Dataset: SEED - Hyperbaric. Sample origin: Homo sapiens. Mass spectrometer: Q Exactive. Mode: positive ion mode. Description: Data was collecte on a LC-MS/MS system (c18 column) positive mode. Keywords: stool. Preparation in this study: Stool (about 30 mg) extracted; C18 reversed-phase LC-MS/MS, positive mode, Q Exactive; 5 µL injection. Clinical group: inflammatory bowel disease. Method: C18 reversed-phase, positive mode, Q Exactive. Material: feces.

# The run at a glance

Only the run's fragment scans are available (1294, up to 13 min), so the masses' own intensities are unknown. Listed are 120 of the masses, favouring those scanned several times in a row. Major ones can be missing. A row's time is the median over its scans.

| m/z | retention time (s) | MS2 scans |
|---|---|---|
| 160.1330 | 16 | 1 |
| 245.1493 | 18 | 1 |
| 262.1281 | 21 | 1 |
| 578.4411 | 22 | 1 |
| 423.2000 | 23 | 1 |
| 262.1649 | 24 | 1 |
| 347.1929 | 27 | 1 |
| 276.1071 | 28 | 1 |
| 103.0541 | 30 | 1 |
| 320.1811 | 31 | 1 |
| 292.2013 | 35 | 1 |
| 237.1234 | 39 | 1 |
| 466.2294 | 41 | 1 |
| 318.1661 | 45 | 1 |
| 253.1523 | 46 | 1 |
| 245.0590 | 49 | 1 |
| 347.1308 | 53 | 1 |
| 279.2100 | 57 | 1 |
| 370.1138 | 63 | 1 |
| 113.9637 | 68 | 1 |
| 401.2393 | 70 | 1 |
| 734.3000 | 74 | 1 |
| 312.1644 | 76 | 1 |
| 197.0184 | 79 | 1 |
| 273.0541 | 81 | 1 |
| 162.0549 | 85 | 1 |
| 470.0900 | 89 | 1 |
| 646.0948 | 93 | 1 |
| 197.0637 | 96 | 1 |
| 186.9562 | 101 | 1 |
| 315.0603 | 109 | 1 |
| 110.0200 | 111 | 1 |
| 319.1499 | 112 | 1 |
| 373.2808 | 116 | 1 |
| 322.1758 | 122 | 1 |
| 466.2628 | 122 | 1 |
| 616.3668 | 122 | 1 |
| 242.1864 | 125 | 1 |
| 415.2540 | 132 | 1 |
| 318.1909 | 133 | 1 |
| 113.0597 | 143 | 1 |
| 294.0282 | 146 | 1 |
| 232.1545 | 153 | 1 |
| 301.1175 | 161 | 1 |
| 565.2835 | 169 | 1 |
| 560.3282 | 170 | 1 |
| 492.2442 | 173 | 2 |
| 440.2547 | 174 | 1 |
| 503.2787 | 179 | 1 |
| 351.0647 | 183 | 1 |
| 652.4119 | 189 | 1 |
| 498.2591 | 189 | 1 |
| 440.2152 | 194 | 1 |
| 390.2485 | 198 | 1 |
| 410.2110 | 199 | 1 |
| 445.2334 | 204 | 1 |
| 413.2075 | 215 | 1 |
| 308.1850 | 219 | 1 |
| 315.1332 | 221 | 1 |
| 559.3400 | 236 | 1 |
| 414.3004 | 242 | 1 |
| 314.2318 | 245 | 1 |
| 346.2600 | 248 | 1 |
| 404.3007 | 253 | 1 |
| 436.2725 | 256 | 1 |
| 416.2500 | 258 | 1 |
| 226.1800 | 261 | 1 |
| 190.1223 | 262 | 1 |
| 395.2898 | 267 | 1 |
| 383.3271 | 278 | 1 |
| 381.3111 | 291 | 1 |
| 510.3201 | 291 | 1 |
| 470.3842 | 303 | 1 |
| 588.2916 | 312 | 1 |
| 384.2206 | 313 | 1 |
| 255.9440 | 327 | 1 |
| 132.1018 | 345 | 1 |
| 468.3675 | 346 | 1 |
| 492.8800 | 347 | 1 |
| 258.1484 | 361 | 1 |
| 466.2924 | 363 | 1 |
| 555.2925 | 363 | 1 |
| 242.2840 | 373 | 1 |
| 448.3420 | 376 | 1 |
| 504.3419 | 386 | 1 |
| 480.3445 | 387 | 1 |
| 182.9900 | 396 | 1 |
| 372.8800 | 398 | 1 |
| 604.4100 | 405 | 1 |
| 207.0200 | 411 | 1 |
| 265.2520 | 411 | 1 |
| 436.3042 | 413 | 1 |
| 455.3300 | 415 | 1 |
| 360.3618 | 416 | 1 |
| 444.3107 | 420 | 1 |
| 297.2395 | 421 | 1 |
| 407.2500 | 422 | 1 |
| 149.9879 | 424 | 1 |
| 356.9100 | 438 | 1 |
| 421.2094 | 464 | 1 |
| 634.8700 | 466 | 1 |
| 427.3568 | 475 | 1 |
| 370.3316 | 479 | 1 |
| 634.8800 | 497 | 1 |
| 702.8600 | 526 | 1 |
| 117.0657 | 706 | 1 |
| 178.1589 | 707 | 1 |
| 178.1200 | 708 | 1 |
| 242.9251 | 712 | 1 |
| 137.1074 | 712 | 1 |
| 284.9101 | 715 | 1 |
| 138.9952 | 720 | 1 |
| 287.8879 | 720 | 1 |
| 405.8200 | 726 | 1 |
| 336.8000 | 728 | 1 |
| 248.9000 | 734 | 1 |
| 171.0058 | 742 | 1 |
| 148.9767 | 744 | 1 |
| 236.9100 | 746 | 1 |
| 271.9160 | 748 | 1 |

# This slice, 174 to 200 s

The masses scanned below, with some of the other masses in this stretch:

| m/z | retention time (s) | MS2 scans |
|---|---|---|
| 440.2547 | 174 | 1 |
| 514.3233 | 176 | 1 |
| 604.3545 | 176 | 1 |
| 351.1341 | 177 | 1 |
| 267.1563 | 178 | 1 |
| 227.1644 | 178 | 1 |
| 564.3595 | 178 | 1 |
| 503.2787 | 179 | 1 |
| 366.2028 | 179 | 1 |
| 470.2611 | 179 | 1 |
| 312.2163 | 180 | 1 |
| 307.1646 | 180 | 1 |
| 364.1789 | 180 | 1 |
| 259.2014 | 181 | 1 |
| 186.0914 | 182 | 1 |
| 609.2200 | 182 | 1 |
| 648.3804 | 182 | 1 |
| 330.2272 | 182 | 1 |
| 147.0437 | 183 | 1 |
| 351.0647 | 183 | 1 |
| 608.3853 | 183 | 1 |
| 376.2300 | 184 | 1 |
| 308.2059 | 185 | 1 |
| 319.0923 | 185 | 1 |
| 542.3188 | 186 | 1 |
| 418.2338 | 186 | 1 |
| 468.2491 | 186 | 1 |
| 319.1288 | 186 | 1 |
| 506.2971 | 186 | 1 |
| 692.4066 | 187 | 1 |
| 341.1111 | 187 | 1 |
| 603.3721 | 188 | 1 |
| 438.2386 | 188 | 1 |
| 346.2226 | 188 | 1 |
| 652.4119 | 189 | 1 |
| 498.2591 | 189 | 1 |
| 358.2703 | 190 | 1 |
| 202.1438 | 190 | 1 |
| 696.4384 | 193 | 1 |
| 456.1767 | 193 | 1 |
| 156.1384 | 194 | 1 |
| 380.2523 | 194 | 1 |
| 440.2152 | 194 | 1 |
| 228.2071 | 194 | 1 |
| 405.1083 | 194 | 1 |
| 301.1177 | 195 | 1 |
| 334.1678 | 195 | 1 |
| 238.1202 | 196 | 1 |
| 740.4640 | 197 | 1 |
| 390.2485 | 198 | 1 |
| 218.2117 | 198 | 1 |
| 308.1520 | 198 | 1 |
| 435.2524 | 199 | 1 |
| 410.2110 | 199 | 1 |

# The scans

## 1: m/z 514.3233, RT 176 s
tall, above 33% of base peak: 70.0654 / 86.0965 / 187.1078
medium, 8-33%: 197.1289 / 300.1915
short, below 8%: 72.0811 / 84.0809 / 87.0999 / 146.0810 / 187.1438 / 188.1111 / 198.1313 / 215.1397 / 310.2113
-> Tentative composition C24H44N5O7+. Confidence 0.67.
Assigned peaks:
  70.0654: C4H8N+
  86.0965: C5H12N+
  187.1078: C8H15N2O3+
  187.1438: C9H19N2O2+
  197.1289: C10H17N2O2+
  300.1915: C14H26N3O4+

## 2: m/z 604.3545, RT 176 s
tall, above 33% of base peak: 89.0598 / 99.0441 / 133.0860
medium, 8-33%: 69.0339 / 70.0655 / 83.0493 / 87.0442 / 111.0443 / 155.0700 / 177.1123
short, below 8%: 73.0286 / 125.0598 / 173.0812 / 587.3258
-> Likely formula C26H50O14 ([M+NH4]+, ion C26H54NO14+). Confidence 0.95.
Assigned peaks:
  69.0339: C4H5O+
  83.0493: C5H7O+
  87.0442: C4H7O2+
  89.0598: C4H9O2+
  99.0441: C5H7O2+
  111.0443: C6H7O2+
  125.0598: C7H9O2+
  133.0860: C6H13O3+
  155.0700: C8H11O3+
  173.0812: C8H13O4+
  177.1123: C8H17O4+
  587.3258: C26H51O14+ loss of NH3

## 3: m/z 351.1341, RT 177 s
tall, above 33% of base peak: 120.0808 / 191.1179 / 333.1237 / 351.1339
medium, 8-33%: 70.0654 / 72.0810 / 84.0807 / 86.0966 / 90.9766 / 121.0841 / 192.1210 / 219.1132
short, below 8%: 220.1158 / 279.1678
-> Ion C20H19N2O4+; neutral C20H18N2O4, RDBE 13; structure open.
Assigned peaks:
  70.0654: C4H8N+
  72.0810: C4H10N+
  84.0807: C5H10N+
  120.0808: C8H10N+
  219.1132: C12H15N2O2+ loss of C8H4O2
  333.1237: C20H17N2O3+ loss of H2O
  351.1339: C20H19N2O4+ precursor

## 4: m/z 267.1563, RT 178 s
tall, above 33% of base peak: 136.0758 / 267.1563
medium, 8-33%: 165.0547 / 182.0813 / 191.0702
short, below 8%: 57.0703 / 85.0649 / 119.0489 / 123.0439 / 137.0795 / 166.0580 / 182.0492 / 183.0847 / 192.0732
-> Fragments with one fitting formula: 85.0649 C5H9O+, 57.0703 C4H9+. No formula scored well. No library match.

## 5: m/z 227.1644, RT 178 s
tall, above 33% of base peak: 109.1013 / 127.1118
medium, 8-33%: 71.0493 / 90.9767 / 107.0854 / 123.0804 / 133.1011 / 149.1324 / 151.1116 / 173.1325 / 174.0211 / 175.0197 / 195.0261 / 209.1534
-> Ion formula C13H23O3+; adduct and structure open. Confidence 1.00.
Assigned peaks:
  71.0493: C4H7O+ loss of C9H16O2
  107.0854: C8H11+ loss of C5H12O3
  109.1013: C8H13+ loss of C5H10O3
  123.0804: C8H11O+ loss of C5H12O2
  127.1118: C8H15O+ loss of C5H8O2
  133.1011: C10H13+
  149.1324: C11H17+ loss of C2H6O3
  151.1116: C10H15O+ loss of C3H8O2
  173.1325: C13H17+ loss of 3 H2O
  209.1534: C13H21O2+ loss of H2O

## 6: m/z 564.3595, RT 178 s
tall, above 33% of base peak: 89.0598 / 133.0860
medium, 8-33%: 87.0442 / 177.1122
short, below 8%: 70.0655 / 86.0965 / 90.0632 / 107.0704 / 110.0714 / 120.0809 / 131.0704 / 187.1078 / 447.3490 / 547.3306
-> Ion formula C24H54NO13+; adduct and structure open. Confidence 1.00. Likely class: Organooxygen compounds.
Assigned peaks:
  87.0442: C4H7O2+
  89.0598: C4H9O2+
  133.0860: C6H13O3+
  177.1122: C8H17O4+

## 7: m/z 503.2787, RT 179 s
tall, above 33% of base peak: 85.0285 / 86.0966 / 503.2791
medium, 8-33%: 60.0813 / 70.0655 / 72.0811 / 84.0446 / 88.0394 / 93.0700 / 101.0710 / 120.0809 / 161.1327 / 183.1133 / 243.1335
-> Fragments with one fitting formula: 161.1327 C12H17+, 120.0809 C8H10N+, 101.0710 C4H9N2O+, 93.0700 C7H9+, 88.0394 C3H6NO2+, 86.0966 C5H12N+, 85.0285 C4H5O2+, 84.0446 C4H6NO+, 72.0811 C4H10N+, 70.0655 C4H8N+, 60.0813 C3H10N+. Commonly read as 86.0966 (leucine or isoleucine immonium), 85.0285 (the acylcarnitine marker), 84.0446 (glutamate or glutamine fragment), though other structures fit. Tentative formulas, best first: C24H43N2O7S+, score 0.25. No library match.

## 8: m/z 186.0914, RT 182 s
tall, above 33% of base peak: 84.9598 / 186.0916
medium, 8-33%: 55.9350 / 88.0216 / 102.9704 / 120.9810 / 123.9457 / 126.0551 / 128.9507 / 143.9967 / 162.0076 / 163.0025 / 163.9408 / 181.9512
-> Tentative composition C12H12NO+. This ion alone may not settle the call. Some main peaks are unassigned, so the spectrum may be mixed.

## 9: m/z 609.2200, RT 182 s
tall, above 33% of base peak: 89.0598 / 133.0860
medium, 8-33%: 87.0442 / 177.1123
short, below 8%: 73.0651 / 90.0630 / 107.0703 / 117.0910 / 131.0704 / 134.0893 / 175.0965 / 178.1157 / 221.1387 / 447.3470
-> Fragments with one fitting formula: 133.0860 C6H13O3+, 89.0598 C4H9O2+, 87.0442 C4H7O2+. Commonly read as 133.0860 (polyethylene glycol unit), 89.0598 (polyethylene glycol unit), though other structures fit. No formula scored well. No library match.

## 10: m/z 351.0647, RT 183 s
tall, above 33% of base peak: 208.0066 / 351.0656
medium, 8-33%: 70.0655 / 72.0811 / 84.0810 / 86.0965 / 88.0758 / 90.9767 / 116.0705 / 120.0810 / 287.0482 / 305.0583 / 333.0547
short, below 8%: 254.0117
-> Tentative composition C15H15N2O6S+. Confidence 0.52.
Candidates for C15H14N2O6S [M+H]+, with the chance of each:
  2-[(4-nitrophenyl)sulfonylamino]-3-phenylpropanoic acid, O=C(O)C(Cc1ccccc1)NS(=O)(=O)c1ccc([N+](=O)[O-])cc1 (0.23)
  other (0.77)
Assigned peaks:
  70.0655: C4H8N+
  84.0810: C5H10N+
  116.0705: C5H10NO2+
  120.0810: C8H10N+
  208.0066: C9H6NO3S+ loss of C6H9NO3
  254.0117: C10H8NO5S+ loss of C5H7NO
  287.0482: C14H11N2O3S+ loss of CH2O2 + H2O
  305.0583: C14H13N2O4S+ loss of CH2O2
  333.0547: C15H13N2O5S+ loss of H2O
  351.0656: C15H15N2O6S+ precursor

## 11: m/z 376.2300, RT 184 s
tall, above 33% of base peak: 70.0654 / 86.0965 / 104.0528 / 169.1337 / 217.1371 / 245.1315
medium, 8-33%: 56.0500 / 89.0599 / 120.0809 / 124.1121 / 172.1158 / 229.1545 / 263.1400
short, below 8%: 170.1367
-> Fragments with one fitting formula: 169.1337 C9H17N2O+, 124.1121 C8H14N+, 120.0809 C8H10N+, 89.0599 C4H9O2+, 86.0965 C5H12N+, 70.0654 C4H8N+, 56.0500 C3H6N+. Commonly read as 120.0809 (phenylalanine immonium), 89.0599 (polyethylene glycol unit), 86.0965 (leucine or isoleucine immonium), though other structures fit. No formula scored well. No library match.

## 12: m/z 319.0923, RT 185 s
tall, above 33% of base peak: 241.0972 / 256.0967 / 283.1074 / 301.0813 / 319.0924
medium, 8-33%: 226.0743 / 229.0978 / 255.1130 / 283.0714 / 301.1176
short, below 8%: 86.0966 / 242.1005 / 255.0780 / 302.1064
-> Likely formula C15H14N2O6 ([M+H]+, ion C15H15N2O6+). Confidence 0.80.
Candidates for C15H14N2O6 [M+H]+, with the chance of each:
  CC(=O)c1c(O)oc(=O)c(C(C)=Nc2ccc(O)c(N)c2)c1O (0.21)
  CC1=C(C(=O)O)C(c2cccc([N+](=O)[O-])c2)C(C(=O)O)=C(C)N1 (0.14)
  other (0.65)
Assigned peaks:
  226.0743: C13H10N2O2+•
  229.0978: C13H13N2O2+ loss of C2H2O4
  241.0972: C14H13N2O2+ loss of CH2O4
  283.0714: C15H11N2O4+ loss of 2 H2O
  301.0813: C15H13N2O5+ loss of H2O
  319.0924: C15H15N2O6+ precursor

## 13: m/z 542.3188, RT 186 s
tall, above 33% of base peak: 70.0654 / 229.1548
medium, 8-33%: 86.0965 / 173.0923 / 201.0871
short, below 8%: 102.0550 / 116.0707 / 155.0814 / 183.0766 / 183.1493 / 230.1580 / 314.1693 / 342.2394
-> Tentative composition C25H44N5O8+. Confidence 0.90.
Assigned peaks:
  70.0654: C4H8N+
  86.0965: C5H12N+
  155.0814: C7H11N2O2+
  173.0923: C7H13N2O3+
  183.0766: C8H11N2O3+
  201.0871: C8H13N2O4+
  229.1548: C11H21N2O3+

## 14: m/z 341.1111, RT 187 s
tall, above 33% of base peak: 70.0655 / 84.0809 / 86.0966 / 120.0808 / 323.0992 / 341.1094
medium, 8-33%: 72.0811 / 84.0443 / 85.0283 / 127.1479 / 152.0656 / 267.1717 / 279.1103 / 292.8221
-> Tentative composition C16H18N2NaO5+. This ion alone may not settle the call. Confidence 0.73.
Assigned peaks:
  70.0655: C4H8N+
  72.0811: C4H10N+
  84.0443: C4H6NO+
  84.0809: C5H10N+
  85.0283: C4H5O2+
  86.0966: C5H12N+
  120.0808: C8H10N+
  279.1103: C15H16N2NaO2+ loss of CH2O3
  323.0992: C16H16N2NaO4+ loss of H2O
  341.1094: C16H18N2NaO5+ precursor

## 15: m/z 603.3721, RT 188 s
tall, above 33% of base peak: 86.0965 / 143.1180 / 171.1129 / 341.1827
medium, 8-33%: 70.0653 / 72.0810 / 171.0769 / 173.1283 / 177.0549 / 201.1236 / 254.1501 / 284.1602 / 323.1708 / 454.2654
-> Likely formula C27H50N6O9 ([M+H]+, ion C27H51N6O9+). Confidence 0.92. Likely class: Carboxylic acids and derivatives.
Assigned peaks:
  70.0653: C4H8N+
  72.0810: C4H10N+
  86.0965: C5H12N+
  143.1180: C7H15N2O+
  171.0769: C7H11N2O3+
  171.1129: C8H15N2O2+
  173.1283: C8H17N2O2+
  177.0549: C10H9O3+
  201.1236: C9H17N2O3+
  254.1501: C12H20N3O3+
  284.1602: C13H22N3O4+
  341.1827: C15H25N4O5+
  454.2654: C21H36N5O6+ loss of C6H15NO3

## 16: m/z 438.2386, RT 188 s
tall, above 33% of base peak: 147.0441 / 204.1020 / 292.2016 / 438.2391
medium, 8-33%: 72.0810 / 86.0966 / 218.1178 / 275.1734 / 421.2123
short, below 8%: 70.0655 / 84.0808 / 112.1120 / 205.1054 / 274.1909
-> Ion formula C25H32N3O4+; adduct and structure open. Confidence 1.00.
Assigned peaks:
  70.0655: C4H8N+
  72.0810: C4H10N+
  86.0966: C5H12N+
  147.0441: C9H7O2+
  204.1020: C12H14NO2+
  218.1178: C13H16NO2+
  292.2016: C16H26N3O2+ loss of C9H6O2
  421.2123: C25H29N2O4+ loss of NH3
  438.2391: C25H32N3O4+ precursor

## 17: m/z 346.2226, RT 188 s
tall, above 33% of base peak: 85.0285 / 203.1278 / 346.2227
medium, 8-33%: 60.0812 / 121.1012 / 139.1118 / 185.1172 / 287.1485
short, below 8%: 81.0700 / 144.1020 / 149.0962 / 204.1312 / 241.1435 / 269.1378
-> acylcarnitine; CAR 10:1;O2; C17H31NO6; [M+H]+.
Assigned peaks:
  60.0812: C3H10N+
  81.0700: C6H9+
  85.0285: C4H5O2+
  121.1012: C9H13+
  139.1118: C9H15O+
  144.1020: C7H14NO2+
  185.1172: C10H17O3+ loss of C7H15NO3
  203.1278: C10H19O4+ loss of C7H13NO2
  241.1435: C13H21O4+ loss of C4H11NO2
  269.1378: C14H21O5+
  287.1485: C14H23O6+ loss of C3H9N
  346.2227: C17H32NO6+ precursor

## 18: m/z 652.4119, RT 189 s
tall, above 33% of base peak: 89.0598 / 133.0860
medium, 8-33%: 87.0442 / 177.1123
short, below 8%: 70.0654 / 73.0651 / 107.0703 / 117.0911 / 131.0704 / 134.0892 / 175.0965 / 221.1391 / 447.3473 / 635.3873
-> [M+NH4]+ of C28H58O15. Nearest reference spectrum HO-PEG14-OH, C(COCCOCCOCCOCCOCCOCCOCCO)OCCOCCOCCOCCOCCOCCO; the fit is partial, so an isomer is as likely.
Assigned peaks:
  73.0651: C4H9O+
  87.0442: C4H7O2+
  89.0598: C4H9O2+
  117.0911: C6H13O2+
  131.0704: C6H11O3+
  133.0860: C6H13O3+
  175.0965: C8H15O4+
  177.1123: C8H17O4+
  221.1391: C10H21O5+
  635.3873: C28H59O15+ loss of NH3

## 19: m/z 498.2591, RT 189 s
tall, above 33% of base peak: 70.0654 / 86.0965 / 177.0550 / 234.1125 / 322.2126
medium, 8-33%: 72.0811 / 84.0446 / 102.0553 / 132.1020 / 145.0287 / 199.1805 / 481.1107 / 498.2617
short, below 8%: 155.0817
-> Likely formula C27H35N3O6 ([M+H]+, ion C27H36N3O6+). Confidence 0.93.
Candidates for C27H35N3O6 [M+H]+, with the chance of each:
  Di-feruloyl-spermidine, COc1cc(C=CC(=O)NCCCCNCCCNC(=O)C=Cc2ccc(O)c(OC)c2)ccc1O (0.12)
  COc1cc(C=CC(=O)NCCCN(CCCCN)C(=O)C=Cc2ccc(O)c(OC)c2)ccc1O (0.05)
  COc1cc(C=CC(=O)NCCCCN(CCCN)C(=O)C=Cc2ccc(O)c(OC)c2)ccc1O (0.04)
  other (0.79)
Assigned peaks:
  70.0654: C4H8N+
  72.0811: C4H10N+
  84.0446: C4H6NO+
  86.0965: C5H12N+
  102.0553: C4H8NO2+
  132.1020: C6H14NO2+
  145.0287: C9H5O2+
  155.0817: C7H11N2O2+
  177.0550: C10H9O3+
  199.1805: C11H23N2O+
  234.1125: C13H16NO3+
  322.2126: C17H28N3O3+ loss of C10H8O3
  498.2617: C27H36N3O6+ precursor

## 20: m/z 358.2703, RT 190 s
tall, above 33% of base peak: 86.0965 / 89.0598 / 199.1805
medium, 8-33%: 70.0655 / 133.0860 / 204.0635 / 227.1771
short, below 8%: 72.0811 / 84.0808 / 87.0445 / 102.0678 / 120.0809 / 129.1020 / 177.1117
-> Likely formula C18H35N3O4 ([M+H]+, ion C18H36N3O4+). Confidence 0.94.
Assigned peaks:
  70.0655: C4H8N+
  72.0811: C4H10N+
  84.0808: C5H10N+
  86.0965: C5H12N+
  87.0445: C4H7O2+
  120.0809: C8H10N+
  129.1020: C6H13N2O+
  199.1805: C11H23N2O+ loss of C7H13NO3

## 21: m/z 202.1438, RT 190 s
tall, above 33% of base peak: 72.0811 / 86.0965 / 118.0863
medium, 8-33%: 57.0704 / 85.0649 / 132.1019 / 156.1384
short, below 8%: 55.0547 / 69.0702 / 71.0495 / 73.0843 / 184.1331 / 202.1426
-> Likely formula C10H19NO3 ([M+H]+, ion C10H20NO3+). Confidence 0.99. Likely class: Carboxylic acids and derivatives.
Assigned peaks:
  57.0704: C4H9+ loss of C6H11NO3
  71.0495: C4H7O+ loss of C6H13NO2
  72.0811: C4H10N+ loss of C6H10O3
  85.0649: C5H9O+ loss of C5H11NO2
  86.0965: C5H12N+ loss of C5H8O3
  118.0863: C5H12NO2+ loss of C5H8O
  132.1019: C6H14NO2+ loss of C4H6O
  156.1384: C9H18NO+ loss of CH2O2
  202.1426: C10H20NO3+ precursor

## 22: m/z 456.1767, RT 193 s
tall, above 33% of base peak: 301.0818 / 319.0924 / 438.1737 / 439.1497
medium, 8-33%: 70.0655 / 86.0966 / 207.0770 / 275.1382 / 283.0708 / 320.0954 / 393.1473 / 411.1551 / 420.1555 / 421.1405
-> Ion formula C23H26N3O7+; adduct and structure open. Confidence 0.99.
Candidates for C23H25N3O7 [M+H]+, with the chance of each:
  CN(C)c1ccc(O)c2c(O)c3c(cc12)CC1C(N(C)C)C(=O)C(C(N)=O)=C(O)C1(O)C3=O (0.12)
  NC(=O)C1=C(O)C2(O)C(=O)C3=C(O)c4c(O)ccc(N5CCCC5)c4CC3CC2C(N)C1=O (0.07)
  other (0.81)
Assigned peaks:
  70.0655: C4H8N+
  86.0966: C5H12N+
  207.0770: C10H11N2O3+
  275.1382: C15H19N2O3+ loss of C8H7NO4
  283.0708: C15H11N2O4+ loss of C8H15NO3
  301.0818: C15H13N2O5+ loss of C8H13NO2
  319.0924: C15H15N2O6+ loss of C8H11NO
  411.1551: C22H23N2O6+ loss of CH3NO
  420.1555: C23H22N3O5+ loss of 2 H2O
  421.1405: C23H21N2O6+ loss of H2O + NH3
  439.1497: C23H23N2O7+ loss of NH3

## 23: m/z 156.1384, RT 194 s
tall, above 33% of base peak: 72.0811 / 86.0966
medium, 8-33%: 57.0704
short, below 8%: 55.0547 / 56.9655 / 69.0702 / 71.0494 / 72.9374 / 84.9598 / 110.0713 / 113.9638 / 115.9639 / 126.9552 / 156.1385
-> Likely formula C9H17NO ([M+H]+, ion C9H18NO+). Confidence 0.92.
Assigned peaks:
  57.0704: C4H9+ loss of C5H9NO
  69.0702: C5H9+ loss of C4H9NO
  72.0811: C4H10N+ loss of C5H8O
  86.0966: C5H12N+ loss of C4H6O
  156.1385: C9H18NO+ precursor

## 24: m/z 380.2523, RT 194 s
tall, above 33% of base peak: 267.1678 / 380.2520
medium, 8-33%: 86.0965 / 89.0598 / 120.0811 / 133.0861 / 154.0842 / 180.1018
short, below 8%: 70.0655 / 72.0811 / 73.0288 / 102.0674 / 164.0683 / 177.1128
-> Comes out with scan 20, and the two masses fit one molecule, C18H35N3O4, as [M+H]+ there and [M+Na]+ here. So this ion is probably C18H35N3NaO4+.
Assigned peaks:
  70.0655: C4H8N+
  72.0811: C4H10N+
  73.0288: C3H5O2+
  86.0965: C5H12N+
  120.0811: C8H10N+
  154.0842: C6H13NNaO2+
  164.0683: C7H11NNaO2+
  180.1018: C10H14NO2+
  267.1678: C12H24N2NaO3+ loss of C6H11NO
  380.2520: C18H35N3NaO4+ precursor

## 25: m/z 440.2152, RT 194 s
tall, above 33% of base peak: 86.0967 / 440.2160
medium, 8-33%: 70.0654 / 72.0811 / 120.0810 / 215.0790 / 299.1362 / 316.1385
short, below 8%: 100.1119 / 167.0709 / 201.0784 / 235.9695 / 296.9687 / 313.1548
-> Ion formula C22H31N3NaO5+; adduct and structure open. This ion alone may not settle the call. Confidence 0.91.
Assigned peaks:
  70.0654: C4H8N+
  72.0811: C4H10N+
  86.0967: C5H12N+
  100.1119: C6H14N+
  120.0810: C8H10N+
  167.0709: C9H11O3+
  201.0784: C12H11NO2+•
  215.0790: C10H12N2NaO2+
  299.1362: C15H20N2NaO3+ loss of C7H11NO2
  313.1548: C18H21N2O3+ loss of C4H10NNaO2
  316.1385: C15H21N2NaO4+•
  440.2160: C22H31N3NaO5+ precursor

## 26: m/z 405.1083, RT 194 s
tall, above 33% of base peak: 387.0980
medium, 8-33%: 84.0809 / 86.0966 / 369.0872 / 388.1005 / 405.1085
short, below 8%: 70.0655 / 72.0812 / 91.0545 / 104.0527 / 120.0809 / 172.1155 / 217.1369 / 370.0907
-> Likely formula C22H16N2O6 ([M+H]+, ion C22H17N2O6+). Confidence 0.88.
Assigned peaks:
  120.0809: C8H10N+
  369.0872: C22H13N2O4+ loss of 2 H2O
  387.0980: C22H15N2O5+ loss of H2O
  405.1085: C22H17N2O6+ precursor

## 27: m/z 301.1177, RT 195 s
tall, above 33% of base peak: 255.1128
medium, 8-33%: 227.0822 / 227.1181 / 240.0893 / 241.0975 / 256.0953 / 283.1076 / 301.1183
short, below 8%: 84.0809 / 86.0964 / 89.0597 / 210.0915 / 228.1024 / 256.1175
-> Likely formula C16H16N2O4 ([M+H]+, ion C16H17N2O4+). Confidence 0.84.
Assigned peaks:
  210.0915: C14H12NO+ loss of C2H5NO3
  227.0822: C13H11N2O2+ loss of C3H6O2
  227.1181: C14H15N2O+ loss of C2H2O3
  228.1024: C14H14NO2+ loss of C2H3NO2
  241.0975: C14H13N2O2+ loss of C2H4O2
  255.1128: C15H15N2O2+ loss of CH2O2
  283.1076: C16H15N2O3+ loss of H2O
  301.1183: C16H17N2O4+ precursor

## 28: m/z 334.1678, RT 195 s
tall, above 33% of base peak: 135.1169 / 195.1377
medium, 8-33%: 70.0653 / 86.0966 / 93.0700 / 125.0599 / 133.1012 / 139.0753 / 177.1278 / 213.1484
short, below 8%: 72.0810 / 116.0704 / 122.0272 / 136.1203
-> Tentative formulas, best first: C15H28NO5S+, score 0.73; C17H25N3O2P+, score 0.27. If right, neutral C15H27NO5S, [M+H]+. If C15H28NO5S+: assigned product ions: 213.1484 C12H21O3+, 195.1377 C12H19O2+, 177.1278 C12H17O+, 139.0753 C8H11O2+, 135.1169 C10H15+, 133.1012 C10H13+, 125.0599 C7H9O2+, 122.0272 C3H8NO2S+, 116.0704 C5H10NO2+, 93.0700 C7H9+, 86.0966 C5H12N+, 72.0810 C4H10N+, 70.0653 C4H8N+. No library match.

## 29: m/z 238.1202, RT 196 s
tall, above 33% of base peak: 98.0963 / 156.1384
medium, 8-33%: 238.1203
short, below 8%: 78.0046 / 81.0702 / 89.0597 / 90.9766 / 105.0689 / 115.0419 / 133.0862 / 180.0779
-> Tentative formulas, best first: C9H21NO4P+, score 0.68. If C9H21NO4P+: assigned ions: 180.0779 C6H15NO3P+, 156.1384 C9H18NO+, 98.0963 C6H12N+. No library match.

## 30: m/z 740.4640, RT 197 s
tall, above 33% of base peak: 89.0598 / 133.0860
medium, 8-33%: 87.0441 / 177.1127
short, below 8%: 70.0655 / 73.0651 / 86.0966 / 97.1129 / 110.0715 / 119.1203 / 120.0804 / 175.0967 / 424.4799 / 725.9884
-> [M+NH4]+ of C32H66O17, probably HO-PEG16-OH, OCCOCCOCCOCCOCCOCCOCCOCCOCCOCCOCCOCCOCCOCCOCCOCCO. Confidence 0.82. Likely class: Organooxygen compounds.
Candidates for C32H66O17 [M+NH4]+, with the chance of each:
  HO-PEG16-OH, OCCOCCOCCOCCOCCOCCOCCOCCOCCOCCOCCOCCOCCOCCOCCOCCO (0.82)
  other (0.18)
Assigned peaks:
  87.0441: C4H7O2+
  89.0598: C4H9O2+ (piece *CCOCCO)
  133.0860: C6H13O3+ (piece *CCOCCOCCO)
  177.1127: C8H17O4+ (piece *CCOCCOCCOCCO)

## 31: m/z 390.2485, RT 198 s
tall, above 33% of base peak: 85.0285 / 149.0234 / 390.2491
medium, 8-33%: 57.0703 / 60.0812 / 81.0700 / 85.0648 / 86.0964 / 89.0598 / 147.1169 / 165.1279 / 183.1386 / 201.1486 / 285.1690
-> A weak lead: CAR 12:1;O3, C19H35NO7, [M+H]+. Confidence 0.59.
Assigned peaks:
  57.0703: C4H9+
  60.0812: C3H10N+
  81.0700: C6H9+
  85.0285: C4H5O2+
  85.0648: C5H9O+
  86.0964: C5H12N+
  89.0598: C4H9O2+
  147.1169: C11H15+
  149.0234: C8H5O3+
  165.1279: C11H17O+
  183.1386: C11H19O2+
  201.1486: C11H21O3+ loss of C8H15NO4
  285.1690: C15H25O5+ loss of C4H11NO2
  390.2491: C19H36NO7+ precursor

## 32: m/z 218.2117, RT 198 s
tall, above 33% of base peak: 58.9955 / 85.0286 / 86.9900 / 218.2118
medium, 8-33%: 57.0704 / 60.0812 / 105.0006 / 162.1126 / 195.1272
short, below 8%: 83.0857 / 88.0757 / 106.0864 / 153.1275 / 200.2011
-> Likely formula C12H24O2 ([M+NH4]+, ion C12H28NO2+).

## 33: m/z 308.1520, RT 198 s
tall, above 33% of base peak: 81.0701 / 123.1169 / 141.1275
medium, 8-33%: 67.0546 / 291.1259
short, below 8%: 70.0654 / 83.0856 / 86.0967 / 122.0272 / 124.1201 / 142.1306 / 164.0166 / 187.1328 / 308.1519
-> Ion formula C13H26NO5S+; adduct and structure open. Confidence 0.95.
Assigned peaks:
  67.0546: C5H7+
  81.0701: C6H9+
  123.1169: C9H15+ loss of C4H11NO5S
  141.1275: C9H17O+ loss of C4H9NO4S
  187.1328: C10H19O3+ loss of C3H7NO2S
  291.1259: C13H23O5S+ loss of NH3
  308.1519: C13H26NO5S+ precursor

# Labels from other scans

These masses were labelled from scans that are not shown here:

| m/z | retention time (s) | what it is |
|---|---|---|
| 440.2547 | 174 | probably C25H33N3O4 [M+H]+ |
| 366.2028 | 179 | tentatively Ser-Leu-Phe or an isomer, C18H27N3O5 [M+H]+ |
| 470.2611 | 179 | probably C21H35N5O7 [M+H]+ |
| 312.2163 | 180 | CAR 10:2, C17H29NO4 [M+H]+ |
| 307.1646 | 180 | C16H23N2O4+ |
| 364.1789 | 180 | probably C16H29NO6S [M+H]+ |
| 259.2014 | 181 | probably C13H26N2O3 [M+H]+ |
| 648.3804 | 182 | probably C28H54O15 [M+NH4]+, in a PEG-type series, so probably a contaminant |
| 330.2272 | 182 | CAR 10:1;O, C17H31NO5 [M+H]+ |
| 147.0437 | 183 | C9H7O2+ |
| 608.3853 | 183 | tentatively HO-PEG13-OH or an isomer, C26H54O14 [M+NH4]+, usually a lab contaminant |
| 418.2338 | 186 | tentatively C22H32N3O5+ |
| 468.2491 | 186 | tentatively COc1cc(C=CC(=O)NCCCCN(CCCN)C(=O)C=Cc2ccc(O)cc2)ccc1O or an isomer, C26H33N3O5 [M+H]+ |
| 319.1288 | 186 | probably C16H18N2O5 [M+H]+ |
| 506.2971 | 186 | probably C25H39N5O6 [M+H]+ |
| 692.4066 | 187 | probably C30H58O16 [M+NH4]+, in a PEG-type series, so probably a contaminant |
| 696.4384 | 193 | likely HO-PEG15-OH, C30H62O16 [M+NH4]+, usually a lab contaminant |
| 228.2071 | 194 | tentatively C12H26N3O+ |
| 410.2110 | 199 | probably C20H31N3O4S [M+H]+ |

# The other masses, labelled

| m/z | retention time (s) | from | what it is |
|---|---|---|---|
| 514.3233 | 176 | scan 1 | tentatively C24H44N5O7+ |
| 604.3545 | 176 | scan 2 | probably C26H50O14 [M+NH4]+, in a PEG-type series, so probably a contaminant |
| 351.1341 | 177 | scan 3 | C20H19N2O4+ |
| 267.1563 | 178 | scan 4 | unassigned |
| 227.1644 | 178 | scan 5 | C13H23O3+ |
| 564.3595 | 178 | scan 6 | C24H54NO13+, in a PEG-type series, so probably a contaminant |
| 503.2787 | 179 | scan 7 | unassigned |
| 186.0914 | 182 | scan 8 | tentatively C12H12NO+ (the spectrum may be mixed) |
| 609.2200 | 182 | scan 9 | unassigned |
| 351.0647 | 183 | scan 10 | tentatively C15H15N2O6S+ |
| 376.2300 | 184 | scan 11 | unassigned |
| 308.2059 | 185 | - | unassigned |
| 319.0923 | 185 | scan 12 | probably C15H14N2O6 [M+H]+ |
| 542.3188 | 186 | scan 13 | tentatively C25H44N5O8+ |
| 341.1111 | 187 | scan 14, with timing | probably [M+Na]+ of the molecule that gives 319.1288 (C16H18N2O5) |
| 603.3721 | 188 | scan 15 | probably C27H50N6O9 [M+H]+ |
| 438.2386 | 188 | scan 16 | C25H32N3O4+ |
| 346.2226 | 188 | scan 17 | CAR 10:1;O2, C17H31NO6 [M+H]+ |
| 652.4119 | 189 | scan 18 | tentatively HO-PEG14-OH or an isomer, C28H58O15 [M+NH4]+, usually a lab contaminant |
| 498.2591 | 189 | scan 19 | probably C27H35N3O6 [M+H]+ |
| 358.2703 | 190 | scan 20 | probably C18H35N3O4 [M+H]+ |
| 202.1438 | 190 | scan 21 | probably C10H19NO3 [M+H]+ |
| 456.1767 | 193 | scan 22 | C23H26N3O7+ |
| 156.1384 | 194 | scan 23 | probably C9H17NO [M+H]+ |
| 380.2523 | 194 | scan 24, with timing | probably [M+Na]+ of the molecule that gives 358.2703 (C18H35N3O4) |
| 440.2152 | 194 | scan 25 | probably C22H31N3NaO5+ |
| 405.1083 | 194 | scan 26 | probably C22H16N2O6 [M+H]+ |
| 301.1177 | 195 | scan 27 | probably C16H16N2O4 [M+H]+ |
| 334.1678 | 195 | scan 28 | unassigned |
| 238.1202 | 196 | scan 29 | unassigned |
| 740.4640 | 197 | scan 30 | likely HO-PEG16-OH, C32H66O17 [M+NH4]+, usually a lab contaminant |
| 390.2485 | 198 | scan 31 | tentatively CAR 12:1;O3, C19H35NO7 [M+H]+ |
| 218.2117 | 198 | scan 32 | probably C12H24O2 [M+NH4]+ |
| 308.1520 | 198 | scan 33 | C13H26NO5S+ |
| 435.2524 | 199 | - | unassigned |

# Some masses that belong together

- At 186 s, 2 masses probably come from one molecule, C16H18N2O5: 319.1288 [M+H]+ and 341.1111 [M+Na]+.
- At 190 s, 2 masses probably come from one molecule, C18H35N3O4: 358.2703 [M+H]+ and 380.2523 [M+Na]+.